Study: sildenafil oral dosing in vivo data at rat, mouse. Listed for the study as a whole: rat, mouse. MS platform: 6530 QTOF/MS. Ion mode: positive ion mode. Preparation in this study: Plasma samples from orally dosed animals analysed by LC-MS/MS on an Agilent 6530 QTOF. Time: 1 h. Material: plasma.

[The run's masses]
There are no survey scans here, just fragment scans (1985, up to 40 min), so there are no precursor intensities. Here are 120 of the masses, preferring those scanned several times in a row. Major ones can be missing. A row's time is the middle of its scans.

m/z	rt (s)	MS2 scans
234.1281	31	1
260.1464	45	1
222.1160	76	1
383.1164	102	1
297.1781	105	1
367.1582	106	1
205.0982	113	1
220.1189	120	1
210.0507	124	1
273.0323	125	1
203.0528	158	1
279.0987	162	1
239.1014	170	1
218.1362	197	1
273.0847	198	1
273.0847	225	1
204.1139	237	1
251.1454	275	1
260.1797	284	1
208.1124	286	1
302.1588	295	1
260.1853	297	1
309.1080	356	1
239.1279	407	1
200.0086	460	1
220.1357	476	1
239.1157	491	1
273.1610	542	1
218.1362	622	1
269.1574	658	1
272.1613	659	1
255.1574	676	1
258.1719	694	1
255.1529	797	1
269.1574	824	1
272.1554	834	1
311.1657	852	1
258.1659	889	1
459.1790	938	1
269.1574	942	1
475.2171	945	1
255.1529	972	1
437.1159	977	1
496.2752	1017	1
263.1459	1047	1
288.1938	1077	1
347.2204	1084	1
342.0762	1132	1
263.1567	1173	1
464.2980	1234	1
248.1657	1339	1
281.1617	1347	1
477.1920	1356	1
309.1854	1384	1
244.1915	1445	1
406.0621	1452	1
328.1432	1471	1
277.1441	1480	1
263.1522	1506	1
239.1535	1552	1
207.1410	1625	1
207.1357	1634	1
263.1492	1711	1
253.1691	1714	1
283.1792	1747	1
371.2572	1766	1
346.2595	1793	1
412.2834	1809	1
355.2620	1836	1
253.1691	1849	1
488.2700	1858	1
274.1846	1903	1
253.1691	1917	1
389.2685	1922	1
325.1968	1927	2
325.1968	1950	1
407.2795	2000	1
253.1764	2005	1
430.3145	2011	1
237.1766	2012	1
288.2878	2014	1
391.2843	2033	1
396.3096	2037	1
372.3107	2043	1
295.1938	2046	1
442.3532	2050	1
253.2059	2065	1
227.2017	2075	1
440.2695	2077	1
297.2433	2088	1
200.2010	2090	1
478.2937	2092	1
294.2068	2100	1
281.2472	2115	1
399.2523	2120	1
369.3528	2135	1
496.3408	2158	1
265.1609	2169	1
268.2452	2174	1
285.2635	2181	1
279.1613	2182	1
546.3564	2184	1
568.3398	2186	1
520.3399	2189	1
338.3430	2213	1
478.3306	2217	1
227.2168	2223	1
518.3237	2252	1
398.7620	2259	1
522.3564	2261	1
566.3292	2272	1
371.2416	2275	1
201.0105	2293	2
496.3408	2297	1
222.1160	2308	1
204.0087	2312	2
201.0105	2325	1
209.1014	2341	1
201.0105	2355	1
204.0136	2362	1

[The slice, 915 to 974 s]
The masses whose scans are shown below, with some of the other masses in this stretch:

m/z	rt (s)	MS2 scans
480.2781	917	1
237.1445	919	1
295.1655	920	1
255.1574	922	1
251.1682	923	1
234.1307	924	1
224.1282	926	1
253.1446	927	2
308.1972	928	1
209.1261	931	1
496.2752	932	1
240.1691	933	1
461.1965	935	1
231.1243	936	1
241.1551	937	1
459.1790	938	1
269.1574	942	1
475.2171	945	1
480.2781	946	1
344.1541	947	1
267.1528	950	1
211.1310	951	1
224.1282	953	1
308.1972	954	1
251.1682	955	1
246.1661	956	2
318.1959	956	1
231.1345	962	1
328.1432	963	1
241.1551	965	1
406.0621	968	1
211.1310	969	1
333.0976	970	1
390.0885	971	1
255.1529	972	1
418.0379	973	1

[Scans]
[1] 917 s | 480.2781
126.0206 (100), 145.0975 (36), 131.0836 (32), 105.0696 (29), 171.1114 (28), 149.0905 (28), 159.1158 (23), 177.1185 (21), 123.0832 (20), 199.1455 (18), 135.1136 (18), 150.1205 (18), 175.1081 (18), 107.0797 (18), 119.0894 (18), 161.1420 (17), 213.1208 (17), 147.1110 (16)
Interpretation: Ion formula probably C26H42NO5S+. Much of the strong signal is not assigned to this ion.

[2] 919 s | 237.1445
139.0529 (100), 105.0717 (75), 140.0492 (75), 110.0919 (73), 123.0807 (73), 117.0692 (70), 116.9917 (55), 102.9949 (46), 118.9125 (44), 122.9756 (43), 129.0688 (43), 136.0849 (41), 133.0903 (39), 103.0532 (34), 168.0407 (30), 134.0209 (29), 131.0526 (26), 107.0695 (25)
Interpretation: No confident formula. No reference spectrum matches.

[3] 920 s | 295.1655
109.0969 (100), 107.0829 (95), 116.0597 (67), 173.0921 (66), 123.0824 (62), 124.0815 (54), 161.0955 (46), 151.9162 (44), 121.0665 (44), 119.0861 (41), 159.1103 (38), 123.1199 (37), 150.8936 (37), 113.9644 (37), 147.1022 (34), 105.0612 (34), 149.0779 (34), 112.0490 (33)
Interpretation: Low-mass fragments fit 173.0921 C7H13N2O3+. No confident formula. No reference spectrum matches.

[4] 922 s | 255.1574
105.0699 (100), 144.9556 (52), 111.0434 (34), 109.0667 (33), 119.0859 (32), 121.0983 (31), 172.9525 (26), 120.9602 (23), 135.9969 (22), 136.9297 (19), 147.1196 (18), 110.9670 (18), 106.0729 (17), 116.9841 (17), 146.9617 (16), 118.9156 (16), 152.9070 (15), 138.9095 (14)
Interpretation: Ion formula probably C12H24NaO4+. Much of the strong signal is not assigned to this ion.

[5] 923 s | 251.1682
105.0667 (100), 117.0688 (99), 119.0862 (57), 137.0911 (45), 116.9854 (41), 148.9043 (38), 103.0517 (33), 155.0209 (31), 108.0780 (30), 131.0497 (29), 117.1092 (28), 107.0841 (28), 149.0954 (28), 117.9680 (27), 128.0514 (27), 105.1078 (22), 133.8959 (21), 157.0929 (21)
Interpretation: No confident formula. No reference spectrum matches.

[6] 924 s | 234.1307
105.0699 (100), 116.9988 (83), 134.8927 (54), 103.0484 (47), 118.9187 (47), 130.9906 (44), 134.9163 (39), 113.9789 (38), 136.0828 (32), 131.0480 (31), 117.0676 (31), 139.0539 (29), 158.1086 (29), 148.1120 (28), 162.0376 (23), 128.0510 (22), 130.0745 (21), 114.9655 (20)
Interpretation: Low-mass fragments fit 148.1120 C10H14N+, 105.0699 C8H9+. No confident formula. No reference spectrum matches.

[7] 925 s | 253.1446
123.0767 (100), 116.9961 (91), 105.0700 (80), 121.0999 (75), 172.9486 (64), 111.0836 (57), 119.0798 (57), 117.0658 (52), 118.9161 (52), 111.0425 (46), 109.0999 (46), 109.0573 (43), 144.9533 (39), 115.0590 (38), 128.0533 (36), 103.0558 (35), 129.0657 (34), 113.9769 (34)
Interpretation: Low-mass fragments fit 105.0700 C8H9+. No confident formula. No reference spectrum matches.

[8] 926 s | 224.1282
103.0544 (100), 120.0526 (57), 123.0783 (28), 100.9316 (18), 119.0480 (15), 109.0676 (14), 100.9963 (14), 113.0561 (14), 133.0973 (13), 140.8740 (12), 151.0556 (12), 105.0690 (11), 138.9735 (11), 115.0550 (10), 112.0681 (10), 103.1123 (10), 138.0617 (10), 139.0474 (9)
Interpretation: Ion formula probably C12H18NO3+. Much of the strong signal is not assigned to this ion.

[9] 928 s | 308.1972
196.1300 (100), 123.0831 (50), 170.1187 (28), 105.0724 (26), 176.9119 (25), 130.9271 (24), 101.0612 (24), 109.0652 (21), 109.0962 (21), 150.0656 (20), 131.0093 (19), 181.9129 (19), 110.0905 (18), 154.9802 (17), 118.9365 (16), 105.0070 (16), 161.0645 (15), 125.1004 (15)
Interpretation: Ion formula probably C16H26N3O3+. This scan alone may not settle the call. Much of the strong signal is not assigned to this ion.

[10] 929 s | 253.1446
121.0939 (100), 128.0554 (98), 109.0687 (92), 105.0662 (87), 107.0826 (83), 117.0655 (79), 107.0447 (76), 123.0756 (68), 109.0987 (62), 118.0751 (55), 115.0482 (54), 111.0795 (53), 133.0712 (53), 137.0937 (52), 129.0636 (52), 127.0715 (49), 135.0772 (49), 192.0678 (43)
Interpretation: Low-mass fragments fit 105.0662 C3H9N2O2+. No confident formula. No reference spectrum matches.

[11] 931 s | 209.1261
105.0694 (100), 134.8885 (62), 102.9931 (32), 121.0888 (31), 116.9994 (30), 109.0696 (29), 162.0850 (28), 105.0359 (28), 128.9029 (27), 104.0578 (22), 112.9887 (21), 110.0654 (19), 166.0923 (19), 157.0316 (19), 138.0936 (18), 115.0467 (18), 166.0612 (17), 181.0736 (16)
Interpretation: Possibly a dimer of the ion at 105.0694. Low-mass fragments fit 105.0694 C8H9+. No confident formula. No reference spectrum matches.

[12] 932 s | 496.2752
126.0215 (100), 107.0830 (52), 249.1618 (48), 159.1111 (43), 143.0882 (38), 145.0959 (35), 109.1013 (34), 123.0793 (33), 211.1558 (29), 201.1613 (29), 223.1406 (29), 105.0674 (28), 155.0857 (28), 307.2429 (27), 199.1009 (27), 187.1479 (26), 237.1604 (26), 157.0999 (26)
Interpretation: Ion formula probably C26H42NO6S+. This scan alone may not settle the call.

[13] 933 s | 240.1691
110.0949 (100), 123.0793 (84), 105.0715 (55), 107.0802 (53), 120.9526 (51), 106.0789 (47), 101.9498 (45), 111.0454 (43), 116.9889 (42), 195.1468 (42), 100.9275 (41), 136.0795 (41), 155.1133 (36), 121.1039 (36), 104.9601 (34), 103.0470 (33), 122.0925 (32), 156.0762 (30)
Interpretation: Mass differences fit CH3NO to 195.1468. No confident formula. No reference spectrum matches.

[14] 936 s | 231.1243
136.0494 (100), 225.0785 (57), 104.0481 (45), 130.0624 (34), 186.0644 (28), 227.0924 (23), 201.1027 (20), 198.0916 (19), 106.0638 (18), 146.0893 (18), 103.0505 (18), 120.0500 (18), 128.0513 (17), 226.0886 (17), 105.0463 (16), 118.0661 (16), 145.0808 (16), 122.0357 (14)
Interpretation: No confident formula. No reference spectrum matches.

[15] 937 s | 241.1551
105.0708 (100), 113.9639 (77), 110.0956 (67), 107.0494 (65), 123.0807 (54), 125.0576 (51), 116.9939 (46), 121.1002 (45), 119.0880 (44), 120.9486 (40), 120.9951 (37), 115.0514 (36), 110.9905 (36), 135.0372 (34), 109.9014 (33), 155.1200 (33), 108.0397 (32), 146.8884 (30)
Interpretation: Ion formula C12H21N2O3+; adduct and structure open. Much of the strong signal is not assigned to this ion.

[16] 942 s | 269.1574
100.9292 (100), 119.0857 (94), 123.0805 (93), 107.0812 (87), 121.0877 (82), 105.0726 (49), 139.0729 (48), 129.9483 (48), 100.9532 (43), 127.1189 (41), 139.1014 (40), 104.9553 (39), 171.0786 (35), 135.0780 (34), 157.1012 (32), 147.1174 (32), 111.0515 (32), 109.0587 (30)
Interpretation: Low-mass fragments fit 147.1174 C11H15+, 119.0857 C9H11+, 107.0812 C3H11N2O2+. No confident formula. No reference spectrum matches.

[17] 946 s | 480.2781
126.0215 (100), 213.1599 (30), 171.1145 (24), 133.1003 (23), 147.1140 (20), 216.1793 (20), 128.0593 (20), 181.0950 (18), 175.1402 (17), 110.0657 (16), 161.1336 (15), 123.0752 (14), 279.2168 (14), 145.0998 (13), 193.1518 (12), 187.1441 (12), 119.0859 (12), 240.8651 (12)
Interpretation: Ion formula probably C26H42NO5S+.

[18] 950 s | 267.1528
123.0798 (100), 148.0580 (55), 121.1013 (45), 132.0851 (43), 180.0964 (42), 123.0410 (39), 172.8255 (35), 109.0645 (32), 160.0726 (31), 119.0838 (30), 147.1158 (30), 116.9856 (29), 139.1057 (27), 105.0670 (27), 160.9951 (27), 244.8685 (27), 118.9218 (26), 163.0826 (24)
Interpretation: Low-mass fragments fit 121.1013 C9H13+, 109.0645 C7H9O+. No confident formula. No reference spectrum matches.

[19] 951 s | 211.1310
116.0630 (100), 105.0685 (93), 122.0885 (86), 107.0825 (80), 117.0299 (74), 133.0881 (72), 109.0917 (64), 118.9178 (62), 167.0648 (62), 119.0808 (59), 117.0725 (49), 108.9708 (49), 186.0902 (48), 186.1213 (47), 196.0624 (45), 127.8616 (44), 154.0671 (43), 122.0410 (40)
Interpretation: No confident formula. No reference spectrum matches.

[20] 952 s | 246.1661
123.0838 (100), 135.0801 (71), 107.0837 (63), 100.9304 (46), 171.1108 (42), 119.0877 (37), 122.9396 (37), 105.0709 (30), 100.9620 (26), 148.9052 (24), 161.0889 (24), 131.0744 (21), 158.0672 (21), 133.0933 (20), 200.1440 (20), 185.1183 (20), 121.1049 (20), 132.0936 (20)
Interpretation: No confident formula. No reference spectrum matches.

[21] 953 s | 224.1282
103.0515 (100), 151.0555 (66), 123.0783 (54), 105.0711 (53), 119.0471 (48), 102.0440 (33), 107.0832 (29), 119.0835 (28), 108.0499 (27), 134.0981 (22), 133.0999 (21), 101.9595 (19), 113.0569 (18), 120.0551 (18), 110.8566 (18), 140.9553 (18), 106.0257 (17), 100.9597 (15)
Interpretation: Ion formula probably C12H18NO3+. This scan alone may not settle the call. Much of the strong signal is not assigned to this ion.

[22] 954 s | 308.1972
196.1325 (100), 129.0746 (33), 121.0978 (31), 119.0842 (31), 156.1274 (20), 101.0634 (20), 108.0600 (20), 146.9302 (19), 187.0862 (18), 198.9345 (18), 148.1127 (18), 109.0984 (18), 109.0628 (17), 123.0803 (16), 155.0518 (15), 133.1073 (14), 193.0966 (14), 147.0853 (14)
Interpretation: Low-mass fragments fit 148.1127 C10H14N+. No confident formula. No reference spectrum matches.

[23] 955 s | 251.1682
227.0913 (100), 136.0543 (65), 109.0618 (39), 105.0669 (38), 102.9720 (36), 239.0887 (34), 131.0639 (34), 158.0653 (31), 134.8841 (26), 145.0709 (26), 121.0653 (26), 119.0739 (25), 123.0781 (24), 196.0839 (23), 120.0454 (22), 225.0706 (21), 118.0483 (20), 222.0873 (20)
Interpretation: No confident formula. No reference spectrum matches.

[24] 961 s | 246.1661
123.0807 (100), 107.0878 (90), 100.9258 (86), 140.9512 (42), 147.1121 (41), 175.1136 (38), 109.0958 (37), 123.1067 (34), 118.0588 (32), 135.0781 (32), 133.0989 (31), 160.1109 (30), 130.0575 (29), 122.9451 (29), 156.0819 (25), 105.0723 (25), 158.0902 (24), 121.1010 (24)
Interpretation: No confident formula. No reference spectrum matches.

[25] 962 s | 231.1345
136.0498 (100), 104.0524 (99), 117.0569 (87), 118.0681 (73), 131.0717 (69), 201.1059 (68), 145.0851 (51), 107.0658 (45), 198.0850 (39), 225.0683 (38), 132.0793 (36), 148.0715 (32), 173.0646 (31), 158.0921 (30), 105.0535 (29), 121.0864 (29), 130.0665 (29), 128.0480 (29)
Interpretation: Low-mass fragments fit 121.0864 C5H13O3+. No confident formula. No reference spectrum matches.

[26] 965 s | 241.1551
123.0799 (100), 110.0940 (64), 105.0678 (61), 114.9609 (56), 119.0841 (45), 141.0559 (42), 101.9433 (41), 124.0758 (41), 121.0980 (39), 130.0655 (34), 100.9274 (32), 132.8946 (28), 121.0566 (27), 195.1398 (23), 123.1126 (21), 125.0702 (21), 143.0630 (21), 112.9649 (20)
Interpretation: Ion formula probably C12H21N2O3+. Much of the strong signal is not assigned to this ion.

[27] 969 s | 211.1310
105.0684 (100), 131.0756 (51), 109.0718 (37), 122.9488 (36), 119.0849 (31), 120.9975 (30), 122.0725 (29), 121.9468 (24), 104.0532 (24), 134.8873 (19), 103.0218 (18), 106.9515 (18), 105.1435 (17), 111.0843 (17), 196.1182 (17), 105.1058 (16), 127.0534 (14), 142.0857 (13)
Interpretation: No confident formula. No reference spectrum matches.

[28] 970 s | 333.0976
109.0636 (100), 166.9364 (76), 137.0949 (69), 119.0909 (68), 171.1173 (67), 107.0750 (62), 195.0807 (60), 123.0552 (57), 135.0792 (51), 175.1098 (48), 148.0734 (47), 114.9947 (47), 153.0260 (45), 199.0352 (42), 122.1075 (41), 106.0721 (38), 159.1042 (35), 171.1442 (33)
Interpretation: Low-mass fragments fit 171.1173 C13H15+, 123.0552 C6H7N2O+. No confident formula. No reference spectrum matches.

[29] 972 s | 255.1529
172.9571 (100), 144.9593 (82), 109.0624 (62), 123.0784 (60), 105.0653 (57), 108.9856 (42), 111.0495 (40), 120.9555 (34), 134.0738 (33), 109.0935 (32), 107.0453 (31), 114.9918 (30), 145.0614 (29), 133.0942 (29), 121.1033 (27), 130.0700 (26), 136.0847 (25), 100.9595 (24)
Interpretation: Mass differences fit C6H10O4 to 109.0935. No confident formula. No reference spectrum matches.

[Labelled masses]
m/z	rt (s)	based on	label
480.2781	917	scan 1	tentatively C26H42NO5S+ (the spectrum may be mixed)
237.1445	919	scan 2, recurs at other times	unlabelled (perhaps background, or a peak's tail)
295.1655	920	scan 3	unlabelled
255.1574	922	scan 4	tentatively C12H24NaO4+ (the spectrum may be mixed)
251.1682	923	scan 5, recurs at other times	unlabelled (perhaps background, or a peak's tail)
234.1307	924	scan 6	unlabelled
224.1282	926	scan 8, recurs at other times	tentatively C12H18NO3+ (the spectrum may be mixed) (perhaps background, or a peak's tail)
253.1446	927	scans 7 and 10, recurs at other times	unlabelled (perhaps background, or a peak's tail)
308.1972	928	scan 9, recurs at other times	tentatively C16H26N3O3+ (the spectrum may be mixed) (perhaps background, or a peak's tail)
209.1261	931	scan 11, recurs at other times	unlabelled (perhaps background, or a peak's tail)
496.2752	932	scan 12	tentatively C26H42NO6S+
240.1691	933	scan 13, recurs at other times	unlabelled (perhaps background, or a peak's tail)
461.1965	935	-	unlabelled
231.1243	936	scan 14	unlabelled
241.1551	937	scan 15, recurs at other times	probably C12H21N2O3+ (the spectrum may be mixed) (perhaps background, or a peak's tail)
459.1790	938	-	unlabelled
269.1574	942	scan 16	unlabelled
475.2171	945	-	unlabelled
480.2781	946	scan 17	tentatively C26H42NO5S+
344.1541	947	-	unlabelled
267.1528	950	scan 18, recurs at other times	unlabelled (perhaps background, or a peak's tail)
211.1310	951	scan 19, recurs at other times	unlabelled (perhaps background, or a peak's tail)
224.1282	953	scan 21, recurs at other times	tentatively C12H18NO3+ (the spectrum may be mixed) (perhaps background, or a peak's tail)
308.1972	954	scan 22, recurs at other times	unlabelled (perhaps background, or a peak's tail)
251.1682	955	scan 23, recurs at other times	unlabelled (perhaps background, or a peak's tail)
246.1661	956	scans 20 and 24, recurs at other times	unlabelled (perhaps background, or a peak's tail)
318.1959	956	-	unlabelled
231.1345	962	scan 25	unlabelled
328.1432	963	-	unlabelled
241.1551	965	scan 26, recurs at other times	tentatively C12H21N2O3+ (the spectrum may be mixed) (perhaps background, or a peak's tail)
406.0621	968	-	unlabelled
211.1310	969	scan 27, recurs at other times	unlabelled (perhaps background, or a peak's tail)
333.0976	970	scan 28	unlabelled
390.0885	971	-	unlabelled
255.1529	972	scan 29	unlabelled
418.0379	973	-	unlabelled